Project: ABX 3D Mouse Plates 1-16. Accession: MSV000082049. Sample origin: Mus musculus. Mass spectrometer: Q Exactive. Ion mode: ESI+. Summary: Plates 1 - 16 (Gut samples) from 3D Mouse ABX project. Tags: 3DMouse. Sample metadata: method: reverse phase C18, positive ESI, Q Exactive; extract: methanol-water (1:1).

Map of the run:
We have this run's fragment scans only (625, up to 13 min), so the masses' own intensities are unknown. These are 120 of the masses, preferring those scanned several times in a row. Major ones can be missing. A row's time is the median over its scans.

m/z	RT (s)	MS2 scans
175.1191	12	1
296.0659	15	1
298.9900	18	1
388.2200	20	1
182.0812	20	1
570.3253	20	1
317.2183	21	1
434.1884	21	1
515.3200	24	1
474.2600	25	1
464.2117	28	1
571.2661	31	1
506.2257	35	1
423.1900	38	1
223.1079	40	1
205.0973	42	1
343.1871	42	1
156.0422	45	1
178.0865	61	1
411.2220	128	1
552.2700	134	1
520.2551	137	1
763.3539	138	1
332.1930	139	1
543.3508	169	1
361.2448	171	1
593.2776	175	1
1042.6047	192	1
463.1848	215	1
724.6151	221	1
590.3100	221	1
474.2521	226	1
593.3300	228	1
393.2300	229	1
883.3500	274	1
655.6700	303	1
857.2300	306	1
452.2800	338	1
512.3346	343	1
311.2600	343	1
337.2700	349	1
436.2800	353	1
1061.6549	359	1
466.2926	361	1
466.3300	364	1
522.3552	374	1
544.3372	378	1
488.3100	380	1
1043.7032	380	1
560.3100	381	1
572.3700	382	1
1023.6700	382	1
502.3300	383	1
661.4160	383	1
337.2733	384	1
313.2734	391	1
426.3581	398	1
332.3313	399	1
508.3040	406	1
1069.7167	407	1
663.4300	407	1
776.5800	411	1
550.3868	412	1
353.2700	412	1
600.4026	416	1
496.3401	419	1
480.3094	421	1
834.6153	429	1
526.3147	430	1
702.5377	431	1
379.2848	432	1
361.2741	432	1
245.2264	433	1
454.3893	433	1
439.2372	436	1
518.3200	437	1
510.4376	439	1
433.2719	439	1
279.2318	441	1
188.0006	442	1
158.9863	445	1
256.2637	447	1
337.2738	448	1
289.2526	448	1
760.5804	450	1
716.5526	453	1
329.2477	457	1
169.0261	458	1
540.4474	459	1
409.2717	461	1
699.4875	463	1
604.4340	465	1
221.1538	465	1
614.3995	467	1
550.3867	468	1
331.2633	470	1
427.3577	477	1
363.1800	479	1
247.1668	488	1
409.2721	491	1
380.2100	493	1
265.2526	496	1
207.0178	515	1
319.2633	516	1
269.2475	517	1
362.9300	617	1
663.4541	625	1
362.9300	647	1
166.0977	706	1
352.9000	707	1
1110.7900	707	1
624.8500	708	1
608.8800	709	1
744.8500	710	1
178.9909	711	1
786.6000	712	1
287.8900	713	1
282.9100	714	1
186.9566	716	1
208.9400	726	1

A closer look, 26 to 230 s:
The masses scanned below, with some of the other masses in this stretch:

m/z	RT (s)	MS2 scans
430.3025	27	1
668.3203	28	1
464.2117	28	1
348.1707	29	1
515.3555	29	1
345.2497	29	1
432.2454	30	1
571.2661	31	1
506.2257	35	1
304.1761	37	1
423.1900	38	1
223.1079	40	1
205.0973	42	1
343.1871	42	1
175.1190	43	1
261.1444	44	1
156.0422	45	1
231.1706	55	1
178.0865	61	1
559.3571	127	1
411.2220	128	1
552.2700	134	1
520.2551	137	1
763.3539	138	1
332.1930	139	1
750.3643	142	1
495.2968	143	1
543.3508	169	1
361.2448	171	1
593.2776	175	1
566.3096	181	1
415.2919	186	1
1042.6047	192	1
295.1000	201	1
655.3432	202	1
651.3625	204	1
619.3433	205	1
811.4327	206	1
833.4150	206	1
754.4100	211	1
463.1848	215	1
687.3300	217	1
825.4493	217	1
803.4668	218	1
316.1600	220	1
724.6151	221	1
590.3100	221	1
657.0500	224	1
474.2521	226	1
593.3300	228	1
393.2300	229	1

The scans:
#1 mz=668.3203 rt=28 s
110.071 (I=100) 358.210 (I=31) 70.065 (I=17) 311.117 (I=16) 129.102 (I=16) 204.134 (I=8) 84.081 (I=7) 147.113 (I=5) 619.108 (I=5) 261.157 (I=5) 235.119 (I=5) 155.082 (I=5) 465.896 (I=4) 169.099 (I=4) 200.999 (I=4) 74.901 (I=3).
Ion C28H46N9O8S+, likely [M+H]+ of C28H45N9O8S; structure open. Confidence 0.80.
Candidates for C28H45N9O8S [M+H]+, with the chance of each:
  CSCCC(NC(C)=O)C(=O)NC(Cc1cnc[nH]1)C(=O)N1CCCC1C(=O)NCC(=O)NCC(=O)NC(CCCCN)C(=O)O (in silico), p=0.18
  other, p=0.82
Annotated peaks:
  70.065 C4H8N+
  84.081 C5H10N+
  110.071 C5H8N3+
  129.102 C6H13N2O+
  147.113 C6H15N2O2+
  155.082 C7H11N2O2+
  204.134 C8H18N3O3+
  235.119 C11H15N4O2+

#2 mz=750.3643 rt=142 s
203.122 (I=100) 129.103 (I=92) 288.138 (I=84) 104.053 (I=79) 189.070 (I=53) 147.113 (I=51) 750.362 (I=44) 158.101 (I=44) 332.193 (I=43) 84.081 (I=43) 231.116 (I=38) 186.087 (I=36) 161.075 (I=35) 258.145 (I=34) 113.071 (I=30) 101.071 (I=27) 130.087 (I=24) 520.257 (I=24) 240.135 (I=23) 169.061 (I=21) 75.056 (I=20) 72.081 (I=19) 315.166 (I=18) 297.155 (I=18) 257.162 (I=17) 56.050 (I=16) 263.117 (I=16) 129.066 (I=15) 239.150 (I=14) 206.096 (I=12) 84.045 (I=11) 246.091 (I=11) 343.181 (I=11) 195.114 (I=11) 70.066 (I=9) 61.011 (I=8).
By mass alone: 169.061 C7H9N2O3+, 147.113 C6H15N2O2+, 130.087 C6H12NO2+, 129.103 C6H13N2O+, 129.066 C5H9N2O2+, 113.071 C5H9N2O+, 101.071 C4H9N2O+, 84.081 C5H10N+, 84.045 C4H6NO+, 75.056 C2H7N2O+, 72.081 C4H10N+, 70.066 C4H8N+, 56.050 C3H6N+.

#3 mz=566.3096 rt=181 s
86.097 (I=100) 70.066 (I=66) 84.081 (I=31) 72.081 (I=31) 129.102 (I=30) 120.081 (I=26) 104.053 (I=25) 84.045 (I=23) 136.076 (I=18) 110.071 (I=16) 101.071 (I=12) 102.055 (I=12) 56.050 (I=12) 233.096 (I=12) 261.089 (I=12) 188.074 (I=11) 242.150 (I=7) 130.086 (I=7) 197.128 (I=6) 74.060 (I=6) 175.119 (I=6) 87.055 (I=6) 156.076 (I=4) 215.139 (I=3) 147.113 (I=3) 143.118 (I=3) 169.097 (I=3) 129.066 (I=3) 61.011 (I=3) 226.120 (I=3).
By mass alone: 136.076 C8H10NO+, 129.102 C6H13N2O+, 120.081 C8H10N+, 110.071 C5H8N3+, 102.055 C4H8NO2+, 101.071 C4H9N2O+, 87.055 C3H7N2O+, 86.097 C5H12N+, 84.081 C5H10N+, 84.045 C4H6NO+, 74.060 C3H8NO+, 72.081 C4H10N+, 70.066 C4H8N+, 56.050 C3H6N+.

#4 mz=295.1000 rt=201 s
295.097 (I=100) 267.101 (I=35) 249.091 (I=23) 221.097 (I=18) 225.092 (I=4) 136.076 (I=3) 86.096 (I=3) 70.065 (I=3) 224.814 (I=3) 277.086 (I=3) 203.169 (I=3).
By mass alone: 86.096 C5H12N+, 70.065 C4H8N+.

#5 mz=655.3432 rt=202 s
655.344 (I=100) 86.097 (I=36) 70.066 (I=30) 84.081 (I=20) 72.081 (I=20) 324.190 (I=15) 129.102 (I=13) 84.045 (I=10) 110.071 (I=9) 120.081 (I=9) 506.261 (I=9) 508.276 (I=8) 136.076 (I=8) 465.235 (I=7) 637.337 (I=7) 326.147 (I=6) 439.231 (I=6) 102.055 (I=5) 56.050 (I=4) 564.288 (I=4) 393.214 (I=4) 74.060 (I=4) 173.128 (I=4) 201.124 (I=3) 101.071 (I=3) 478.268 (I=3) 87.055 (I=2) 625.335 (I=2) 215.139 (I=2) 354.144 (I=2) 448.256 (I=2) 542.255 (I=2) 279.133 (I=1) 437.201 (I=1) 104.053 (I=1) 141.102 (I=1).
Ion C31H48N6NaO8+, likely [M+Na]+ of C31H48N6O8; structure open. Another ion of the same compound would help confirm this. Confidence 0.85.
Annotated peaks:
  56.050 C3H6N+
  70.066 C4H8N+
  72.081 C4H10N+
  74.060 C3H8NO+
  84.045 C4H6NO+
  84.081 C5H10N+
  86.097 C5H12N+
  87.055 C3H7N2O+
  101.071 C4H9N2O+
  102.055 C4H8NO2+
  110.071 C5H8N3+
  120.081 C8H10N+
  129.102 C6H13N2O+
  136.076 C8H10NO+
  173.128 C8H17N2O2+
  201.124 C9H17N2O3+
  215.139 C10H19N2O3+
  324.190 C14H27N3NaO4+
  564.288 C24H41N6NaO8+•
  625.335 C30H46N6NaO7+ loss of CH2O
  655.344 precursor

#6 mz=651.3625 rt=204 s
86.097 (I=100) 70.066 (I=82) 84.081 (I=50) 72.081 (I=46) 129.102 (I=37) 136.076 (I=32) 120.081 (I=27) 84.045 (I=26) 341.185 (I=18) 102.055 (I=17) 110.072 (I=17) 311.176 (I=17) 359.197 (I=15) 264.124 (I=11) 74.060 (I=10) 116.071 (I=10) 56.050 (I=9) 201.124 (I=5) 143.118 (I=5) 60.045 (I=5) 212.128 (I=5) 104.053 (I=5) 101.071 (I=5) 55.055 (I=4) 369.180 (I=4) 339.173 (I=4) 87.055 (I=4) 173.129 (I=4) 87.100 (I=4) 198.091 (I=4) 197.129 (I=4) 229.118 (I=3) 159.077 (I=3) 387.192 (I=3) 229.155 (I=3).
Best ion formula, uncertain: C32H51N4O10+. Another ion of the same compound would help confirm this. Confidence 0.52.
Annotated peaks:
  55.055 C4H7+
  56.050 C3H6N+
  60.045 C2H6NO+
  70.066 C4H8N+
  72.081 C4H10N+
  74.060 C3H8NO+
  84.045 C4H6NO+
  84.081 C5H10N+
  86.097 C5H12N+
  101.071 C4H9N2O+
  102.055 C4H8NO2+
  110.072 C5H8N3+
  116.071 C5H10NO2+
  120.081 C8H10N+
  129.102 C6H13N2O+
  136.076 C8H10NO+
  143.118 C7H15N2O+
  201.124 C9H17N2O3+
  212.128 C11H18NO3+
  264.124 C14H18NO4+
  311.176 C19H23N2O2+
  341.185 C20H25N2O3+
  359.197 C20H27N2O4+
  369.180 C21H25N2O4+

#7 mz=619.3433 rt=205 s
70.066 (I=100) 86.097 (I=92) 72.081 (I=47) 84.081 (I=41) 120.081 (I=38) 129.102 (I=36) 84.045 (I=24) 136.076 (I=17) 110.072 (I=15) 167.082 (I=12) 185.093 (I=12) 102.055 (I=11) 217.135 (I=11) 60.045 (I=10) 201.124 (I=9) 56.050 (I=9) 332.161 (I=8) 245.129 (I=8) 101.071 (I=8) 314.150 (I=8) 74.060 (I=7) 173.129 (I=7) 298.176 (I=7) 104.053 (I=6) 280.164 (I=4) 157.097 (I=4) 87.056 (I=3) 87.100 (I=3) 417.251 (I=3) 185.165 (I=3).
Best ion formula, uncertain: C30H47N6O8+. A better scan would help confirm this. Confidence 0.69.
Annotated peaks:
  56.050 C3H6N+
  60.045 C2H6NO+
  70.066 C4H8N+
  72.081 C4H10N+
  74.060 C3H8NO+
  84.045 C4H6NO+
  84.081 C5H10N+
  86.097 C5H12N+
  101.071 C4H9N2O+
  102.055 C4H8NO2+
  110.072 C5H8N3+
  120.081 C8H10N+
  129.102 C6H13N2O+
  136.076 C8H10NO+
  167.082 C8H11N2O2+
  173.129 C8H17N2O2+
  185.093 C8H13N2O3+
  201.124 C9H17N2O3+
  217.135 C13H17N2O+
  245.129 C14H17N2O2+
  298.176 C14H24N3O4+
  314.150 C17H20N3O3+
  332.161 C17H22N3O4+

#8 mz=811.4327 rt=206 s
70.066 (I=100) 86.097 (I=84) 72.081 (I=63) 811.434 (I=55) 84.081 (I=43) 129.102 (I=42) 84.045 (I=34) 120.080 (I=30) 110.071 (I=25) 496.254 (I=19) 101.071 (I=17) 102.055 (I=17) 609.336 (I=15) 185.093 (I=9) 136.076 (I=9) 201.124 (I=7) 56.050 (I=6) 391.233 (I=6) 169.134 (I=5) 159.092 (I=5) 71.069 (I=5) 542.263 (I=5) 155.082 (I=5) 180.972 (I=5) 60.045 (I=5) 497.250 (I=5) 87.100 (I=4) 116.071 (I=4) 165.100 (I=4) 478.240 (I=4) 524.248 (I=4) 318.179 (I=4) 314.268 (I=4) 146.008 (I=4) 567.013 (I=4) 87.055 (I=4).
Ion C38H60N8NaO10+, likely [M+Na]+ of C38H60N8O10; structure open. Confidence 0.90. Likely class: Polypeptides. Another ion of the same compound would help confirm this.
Annotated peaks:
  56.050 C3H6N+
  60.045 C2H6NO+
  70.066 C4H8N+
  72.081 C4H10N+
  84.045 C4H6NO+
  84.081 C5H10N+
  86.097 C5H12N+
  101.071 C4H9N2O+
  102.055 C4H8NO2+
  110.071 C5H8N3+
  116.071 C5H10NO2+
  120.080 C8H10N+
  129.102 C6H13N2O+
  136.076 C8H10NO+
  155.082 C7H11N2O2+
  159.092 C10H11N2+
  165.100 C7H14N2NaO+
  169.134 C9H17N2O+
  185.093 C8H13N2O3+
  201.124 C9H17N2O3+
  314.268 C18H36NO3+
  318.179 C15H25N3NaO3+
  811.434 precursor

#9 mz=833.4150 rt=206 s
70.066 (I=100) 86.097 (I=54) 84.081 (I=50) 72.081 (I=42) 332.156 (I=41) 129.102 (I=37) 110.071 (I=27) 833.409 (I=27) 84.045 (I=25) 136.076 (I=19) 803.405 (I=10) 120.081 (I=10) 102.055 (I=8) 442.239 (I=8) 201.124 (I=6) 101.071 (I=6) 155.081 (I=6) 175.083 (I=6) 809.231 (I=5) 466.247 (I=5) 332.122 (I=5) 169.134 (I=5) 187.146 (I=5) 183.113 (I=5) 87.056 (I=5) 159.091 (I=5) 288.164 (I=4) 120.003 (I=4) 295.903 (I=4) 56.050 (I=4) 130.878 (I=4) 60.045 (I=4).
Elutes with scan 8, and together they fit one molecule, C38H60N8O10, as [M+Na]+ there and [M+2Na-H]+ here. Without that clue: Neutral losses: CH2O to 803.405. By mass alone: 136.076 C8H10NO+, 129.102 C6H13N2O+, 120.081 C8H10N+, 110.071 C5H8N3+, 102.055 C4H8NO2+, 101.071 C4H9N2O+, 86.097 C5H12N+, 84.081 C5H10N+, 84.045 C4H6NO+, 72.081 C4H10N+, 70.066 C4H8N+.

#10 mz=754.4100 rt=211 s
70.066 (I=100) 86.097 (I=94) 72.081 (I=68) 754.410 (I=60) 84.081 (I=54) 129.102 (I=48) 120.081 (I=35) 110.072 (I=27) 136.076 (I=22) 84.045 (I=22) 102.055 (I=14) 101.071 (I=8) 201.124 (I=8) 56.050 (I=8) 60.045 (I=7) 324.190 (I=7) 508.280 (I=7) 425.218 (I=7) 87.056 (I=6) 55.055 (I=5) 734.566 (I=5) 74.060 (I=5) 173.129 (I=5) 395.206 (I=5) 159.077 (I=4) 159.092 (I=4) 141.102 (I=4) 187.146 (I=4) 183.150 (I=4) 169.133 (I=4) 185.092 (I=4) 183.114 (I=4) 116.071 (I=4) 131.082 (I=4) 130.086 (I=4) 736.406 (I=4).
Ion C36H57N7NaO9+, likely [M+Na]+ of C36H57N7O9; structure open. Another ion of the same compound would help confirm this. Confidence 0.79.
Annotated peaks:
  55.055 C4H7+
  56.050 C3H6N+
  60.045 C2H6NO+
  70.066 C4H8N+
  72.081 C4H10N+
  74.060 C3H8NO+
  84.045 C4H6NO+
  84.081 C5H10N+
  86.097 C5H12N+
  87.056 C3H7N2O+
  101.071 C4H9N2O+
  102.055 C4H8NO2+
  110.072 C5H8N3+
  116.071 C5H10NO2+
  120.081 C8H10N+
  129.102 C6H13N2O+
  136.076 C8H10NO+
  141.102 C7H13N2O+
  159.077 C6H11N2O3+
  159.092 C10H11N2+
  169.133 C9H17N2O+
  173.129 C8H17N2O2+
  183.150 C10H19N2O+
  185.092 C8H13N2O3+
  201.124 C9H17N2O3+
  754.410 precursor

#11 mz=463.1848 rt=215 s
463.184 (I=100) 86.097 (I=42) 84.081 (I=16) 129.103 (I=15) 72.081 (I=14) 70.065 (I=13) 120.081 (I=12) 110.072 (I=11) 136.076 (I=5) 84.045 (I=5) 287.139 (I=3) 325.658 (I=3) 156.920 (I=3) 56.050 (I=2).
Tentatively Diferuloyl putrescine, COc1cc(C=CC(=O)NCCCCNC(=O)C=Cc2ccc(O)c(OC)c2)ccc1O (C24H28N2O6, [M+Na]+). Confidence 0.66. Likely class: Cinnamic acids and derivatives.
Candidates for C24H28N2O6 [M+Na]+, with the chance of each:
  Diferuloyl putrescine, COc1cc(C=CC(=O)NCCCCNC(=O)C=Cc2ccc(O)c(OC)c2)ccc1O, p=0.66
  COc1ccc(C=CC(=O)NCCCCNC(=O)C=Cc2ccc(OC)c(O)c2)cc1O, p=0.05
  other, p=0.29
Annotated peaks:
  56.050 C3H6N+
  70.065 C4H8N+
  72.081 C4H10N+
  84.045 C4H6NO+
  84.081 C5H10N+
  86.097 C5H12N+
  120.081 C8H10N+
  129.103 C6H13N2O+
  136.076 C8H10NO+
  287.139 C16H19N2O3+ loss of C8H9NaO3
  463.184 precursor

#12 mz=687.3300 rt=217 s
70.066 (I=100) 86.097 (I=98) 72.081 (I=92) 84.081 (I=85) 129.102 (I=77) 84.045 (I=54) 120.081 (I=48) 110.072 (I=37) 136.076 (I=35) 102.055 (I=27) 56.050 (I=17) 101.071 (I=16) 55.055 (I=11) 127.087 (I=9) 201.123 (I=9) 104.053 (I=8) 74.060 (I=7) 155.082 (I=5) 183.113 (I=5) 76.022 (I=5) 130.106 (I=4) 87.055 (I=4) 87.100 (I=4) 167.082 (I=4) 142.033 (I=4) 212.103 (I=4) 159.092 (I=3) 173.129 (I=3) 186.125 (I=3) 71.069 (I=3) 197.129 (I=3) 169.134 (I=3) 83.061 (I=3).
By mass alone: 136.076 C8H10NO+, 129.102 C6H13N2O+, 127.087 C6H11N2O+, 120.081 C8H10N+, 110.072 C5H8N3+, 102.055 C4H8NO2+, 101.071 C4H9N2O+, 86.097 C5H12N+, 84.081 C5H10N+, 84.045 C4H6NO+, 74.060 C3H8NO+, 72.081 C4H10N+, 70.066 C4H8N+, 56.050 C3H6N+, 55.055 C4H7+. Formula candidates: C27H51N4O16+ 0.33.

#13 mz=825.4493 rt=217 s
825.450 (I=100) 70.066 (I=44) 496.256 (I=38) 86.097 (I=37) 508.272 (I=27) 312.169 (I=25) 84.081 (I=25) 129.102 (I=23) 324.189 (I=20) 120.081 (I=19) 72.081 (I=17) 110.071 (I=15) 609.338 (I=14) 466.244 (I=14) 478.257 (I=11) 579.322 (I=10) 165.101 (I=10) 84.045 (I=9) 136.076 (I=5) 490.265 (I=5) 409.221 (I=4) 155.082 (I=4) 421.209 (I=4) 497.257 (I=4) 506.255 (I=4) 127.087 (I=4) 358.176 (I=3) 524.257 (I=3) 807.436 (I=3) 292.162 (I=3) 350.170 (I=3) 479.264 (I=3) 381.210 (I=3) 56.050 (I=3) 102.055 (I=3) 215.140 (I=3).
Best ion formula, uncertain: C41H61N8O10+. A better scan would help confirm this. Confidence 0.74.
Annotated peaks:
  56.050 C3H6N+
  70.066 C4H8N+
  72.081 C4H10N+
  84.045 C4H6NO+
  84.081 C5H10N+
  86.097 C5H12N+
  102.055 C4H8NO2+
  110.071 C5H8N3+
  120.081 C8H10N+
  127.087 C6H11N2O+
  129.102 C6H13N2O+
  136.076 C8H10NO+
  155.082 C7H11N2O2+
  165.101 C7H11N5+•
  215.140 C10H19N2O3+
  292.162 C10H22N5O5+
  324.189 C11H26N5O6+
  506.255 C30H36NO6+
  508.272 C19H38N7O9+
  825.450 precursor

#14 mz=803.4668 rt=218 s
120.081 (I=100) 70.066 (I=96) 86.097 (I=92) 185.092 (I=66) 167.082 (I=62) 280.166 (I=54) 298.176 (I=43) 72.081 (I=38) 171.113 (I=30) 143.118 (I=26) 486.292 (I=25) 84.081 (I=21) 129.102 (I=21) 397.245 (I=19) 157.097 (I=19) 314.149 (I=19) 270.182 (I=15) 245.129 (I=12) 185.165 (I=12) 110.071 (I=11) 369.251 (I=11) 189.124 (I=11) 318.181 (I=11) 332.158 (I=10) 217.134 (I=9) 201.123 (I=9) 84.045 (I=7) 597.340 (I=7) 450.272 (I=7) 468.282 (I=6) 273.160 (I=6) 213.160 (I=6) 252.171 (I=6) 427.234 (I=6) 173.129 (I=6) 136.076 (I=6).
Best ion formula, uncertain: C39H63N8O10+. Confidence 0.59.
Annotated peaks:
  70.066 C4H8N+
  72.081 C4H10N+
  84.045 C4H6NO+
  84.081 C5H10N+
  86.097 C5H12N+
  110.071 C5H8N3+
  120.081 C8H10N+
  129.102 C6H13N2O+
  136.076 C8H10NO+
  143.118 C7H15N2O+
  157.097 C7H13N2O2+
  167.082 C8H11N2O2+
  171.113 C8H15N2O2+
  173.129 C8H17N2O2+
  185.092 C8H13N2O3+
  185.165 C10H21N2O+
  189.124 C8H17N2O3+
  201.123 C9H17N2O3+
  213.160 C11H21N2O2+
  217.134 C13H17N2O+
  245.129 C14H17N2O2+
  252.171 C13H22N3O2+
  270.182 C13H24N3O3+
  273.160 C16H21N2O2+
  280.166 C14H22N3O3+
  298.176 C14H24N3O4+
  314.149 C17H20N3O3+
  318.181 C17H24N3O3+
  486.292 C22H40N5O7+

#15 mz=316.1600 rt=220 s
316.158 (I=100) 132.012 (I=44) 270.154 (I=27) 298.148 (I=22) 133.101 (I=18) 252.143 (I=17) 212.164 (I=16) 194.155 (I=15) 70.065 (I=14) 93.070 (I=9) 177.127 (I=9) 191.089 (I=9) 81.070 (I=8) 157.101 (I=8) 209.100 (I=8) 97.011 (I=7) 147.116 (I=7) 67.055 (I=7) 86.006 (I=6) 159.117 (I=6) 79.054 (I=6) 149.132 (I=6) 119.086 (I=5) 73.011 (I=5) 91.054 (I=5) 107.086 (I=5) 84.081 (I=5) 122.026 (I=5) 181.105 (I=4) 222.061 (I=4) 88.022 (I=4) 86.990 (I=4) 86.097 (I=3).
Best ion formula, uncertain: C15H26NO4S+. Confidence 0.79.
Annotated peaks:
  67.055 C5H7+
  70.065 C4H8N+
  73.011 C3H5S+
  79.054 C6H7+
  81.070 C6H9+
  84.081 C5H10N+
  86.006 C3H4NS+
  86.097 C5H12N+
  86.990 C3H3OS+
  88.022 C3H6NS+
  91.054 C7H7+
  93.070 C7H9+
  97.011 C5H5S+
  107.086 C8H11+
  119.086 C9H11+ loss of C6H15NO4S
  122.026 C3H8NO2S+ loss of C12H18O2
  132.012 C4H6NO2S+ loss of C11H20O2
  133.101 C10H13+ loss of C5H13NO4S
  147.116 C11H15+ loss of C4H11NO4S
  149.132 C11H17+ loss of C4H9NO4S
  157.101 C12H13+
  159.117 C12H15+
  177.127 C12H17O+ loss of C3H9NO3S
  181.105 C11H17S+ loss of C4H9NO4
  191.089 C12H15S+
  194.155 C12H20NO+ loss of C3H6O3S
  209.100 C12H17OS+ loss of C3H9NO3
  212.164 C12H22NO2+ loss of C3H4O2S
  252.143 C14H22NOS+ loss of CH2O2 + H2O
  270.154 C14H24NO2S+ loss of CH2O2
  298.148 C15H24NO3S+ loss of H2O
  316.158 precursor

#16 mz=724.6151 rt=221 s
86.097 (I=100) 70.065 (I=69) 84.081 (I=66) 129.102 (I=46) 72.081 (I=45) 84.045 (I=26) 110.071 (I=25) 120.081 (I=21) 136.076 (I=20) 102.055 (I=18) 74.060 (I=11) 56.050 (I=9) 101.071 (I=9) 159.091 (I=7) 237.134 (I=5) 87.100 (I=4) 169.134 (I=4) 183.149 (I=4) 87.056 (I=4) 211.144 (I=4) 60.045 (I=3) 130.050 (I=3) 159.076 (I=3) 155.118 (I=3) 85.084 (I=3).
By mass alone: 136.076 C8H10NO+, 129.102 C6H13N2O+, 120.081 C8H10N+, 110.071 C5H8N3+, 102.055 C4H8NO2+, 101.071 C4H9N2O+, 86.097 C5H12N+, 84.081 C5H10N+, 84.045 C4H6NO+, 74.060 C3H8NO+, 72.081 C4H10N+, 70.065 C4H8N+, 56.050 C3H6N+.

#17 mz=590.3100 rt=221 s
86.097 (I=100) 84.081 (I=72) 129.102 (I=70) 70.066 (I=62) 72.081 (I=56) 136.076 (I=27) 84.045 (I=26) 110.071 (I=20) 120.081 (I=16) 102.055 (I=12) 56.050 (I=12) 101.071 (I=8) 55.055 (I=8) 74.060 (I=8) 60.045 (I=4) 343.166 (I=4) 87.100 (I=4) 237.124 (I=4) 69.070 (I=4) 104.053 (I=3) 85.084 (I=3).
By mass alone: 136.076 C8H10NO+, 129.102 C6H13N2O+, 120.081 C8H10N+, 110.071 C5H8N3+, 102.055 C4H8NO2+, 101.071 C4H9N2O+, 86.097 C5H12N+, 84.081 C5H10N+, 84.045 C4H6NO+, 74.060 C3H8NO+, 72.081 C4H10N+, 70.066 C4H8N+, 56.050 C3H6N+, 55.055 C4H7+. Formula candidates: C27H48N3O9S+ 0.18.

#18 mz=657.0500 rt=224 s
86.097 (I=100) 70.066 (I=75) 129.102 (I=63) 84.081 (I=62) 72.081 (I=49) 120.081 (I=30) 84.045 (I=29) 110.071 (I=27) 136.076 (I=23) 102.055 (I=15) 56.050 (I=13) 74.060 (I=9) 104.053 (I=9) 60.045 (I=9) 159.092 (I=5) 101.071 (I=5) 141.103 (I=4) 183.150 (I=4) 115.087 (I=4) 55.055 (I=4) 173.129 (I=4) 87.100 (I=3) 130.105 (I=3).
By mass alone: 136.076 C8H10NO+, 129.102 C6H13N2O+, 120.081 C8H10N+, 110.071 C5H8N3+, 102.055 C4H8NO2+, 86.097 C5H12N+, 84.081 C5H10N+, 84.045 C4H6NO+, 74.060 C3H8NO+, 72.081 C4H10N+, 70.066 C4H8N+, 60.045 C2H6NO+, 56.050 C3H6N+.

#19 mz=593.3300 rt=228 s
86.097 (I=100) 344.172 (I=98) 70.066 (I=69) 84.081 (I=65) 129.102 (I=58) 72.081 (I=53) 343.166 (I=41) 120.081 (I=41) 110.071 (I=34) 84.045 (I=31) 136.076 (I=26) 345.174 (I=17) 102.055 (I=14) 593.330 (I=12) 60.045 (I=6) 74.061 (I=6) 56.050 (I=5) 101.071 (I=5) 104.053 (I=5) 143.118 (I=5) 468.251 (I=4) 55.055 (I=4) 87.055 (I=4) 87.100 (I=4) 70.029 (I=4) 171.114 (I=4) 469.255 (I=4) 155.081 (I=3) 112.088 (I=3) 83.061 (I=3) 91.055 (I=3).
Best ion formula, uncertain: C31H46N4NaO6+. Another ion of the same compound would help confirm this. Confidence 0.77.
Annotated peaks:
  55.055 C4H7+
  56.050 C3H6N+
  60.045 C2H6NO+
  70.066 C4H8N+
  72.081 C4H10N+
  74.061 C3H8NO+
  84.045 C4H6NO+
  84.081 C5H10N+
  86.097 C5H12N+
  87.055 C3H7N2O+
  101.071 C4H9N2O+
  102.055 C4H8NO2+
  110.071 C5H8N3+
  120.081 C8H10N+
  129.102 C6H13N2O+
  136.076 C8H10NO+
  143.118 C7H15N2O+
  344.172 C20H23N3NaO+
  593.330 precursor

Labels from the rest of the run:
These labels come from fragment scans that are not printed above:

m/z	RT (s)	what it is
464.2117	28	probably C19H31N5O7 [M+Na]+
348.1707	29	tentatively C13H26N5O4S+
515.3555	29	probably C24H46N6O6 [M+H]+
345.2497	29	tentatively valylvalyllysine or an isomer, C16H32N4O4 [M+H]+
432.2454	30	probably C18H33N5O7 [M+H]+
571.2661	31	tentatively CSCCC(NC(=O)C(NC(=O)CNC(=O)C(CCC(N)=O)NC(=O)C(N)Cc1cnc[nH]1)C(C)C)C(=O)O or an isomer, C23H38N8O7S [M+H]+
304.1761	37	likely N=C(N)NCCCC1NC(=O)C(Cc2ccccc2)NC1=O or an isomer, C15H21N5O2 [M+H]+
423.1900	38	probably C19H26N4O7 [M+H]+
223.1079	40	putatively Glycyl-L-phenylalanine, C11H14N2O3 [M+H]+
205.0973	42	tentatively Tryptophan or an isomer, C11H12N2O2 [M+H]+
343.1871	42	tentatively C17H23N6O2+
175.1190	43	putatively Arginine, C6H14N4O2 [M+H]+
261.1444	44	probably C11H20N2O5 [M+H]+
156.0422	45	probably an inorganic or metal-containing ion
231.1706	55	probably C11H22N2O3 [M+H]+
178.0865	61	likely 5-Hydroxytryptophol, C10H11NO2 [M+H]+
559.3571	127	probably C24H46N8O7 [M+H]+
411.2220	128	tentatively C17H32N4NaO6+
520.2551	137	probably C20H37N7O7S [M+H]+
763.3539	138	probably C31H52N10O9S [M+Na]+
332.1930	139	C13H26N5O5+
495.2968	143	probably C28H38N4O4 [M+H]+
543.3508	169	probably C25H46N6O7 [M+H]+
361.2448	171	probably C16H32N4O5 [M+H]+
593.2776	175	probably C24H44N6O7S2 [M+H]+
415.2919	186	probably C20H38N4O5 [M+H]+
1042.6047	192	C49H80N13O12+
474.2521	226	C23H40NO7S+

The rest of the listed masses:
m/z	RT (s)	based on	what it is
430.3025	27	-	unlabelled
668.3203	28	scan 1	probably C28H45N9O8S [M+H]+
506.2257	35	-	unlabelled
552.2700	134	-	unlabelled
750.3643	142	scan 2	unlabelled
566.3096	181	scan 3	unlabelled
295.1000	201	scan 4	unlabelled
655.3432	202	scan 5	probably C31H48N6O8 [M+Na]+
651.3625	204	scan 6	tentatively C32H51N4O10+
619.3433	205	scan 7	tentatively C30H47N6O8+
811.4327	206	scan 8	probably C38H60N8O10 [M+Na]+
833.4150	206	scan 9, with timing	probably [M+2Na-H]+ of the molecule that gives 811.4327 (C38H60N8O10)
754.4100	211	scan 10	probably C36H57N7O9 [M+Na]+
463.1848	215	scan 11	tentatively Diferuloyl putrescine, C24H28N2O6 [M+Na]+
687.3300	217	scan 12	unlabelled
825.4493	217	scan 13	tentatively C41H61N8O10+
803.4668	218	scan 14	tentatively C39H63N8O10+
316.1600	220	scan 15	tentatively C15H26NO4S+
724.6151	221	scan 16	unlabelled
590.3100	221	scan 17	unlabelled
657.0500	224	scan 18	unlabelled
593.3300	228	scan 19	tentatively C31H46N4NaO6+
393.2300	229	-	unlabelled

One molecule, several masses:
- At 206 s, 2 masses probably come from one molecule, C38H60N8O10: 811.4327 [M+Na]+ and 833.4150 [M+2Na-H]+.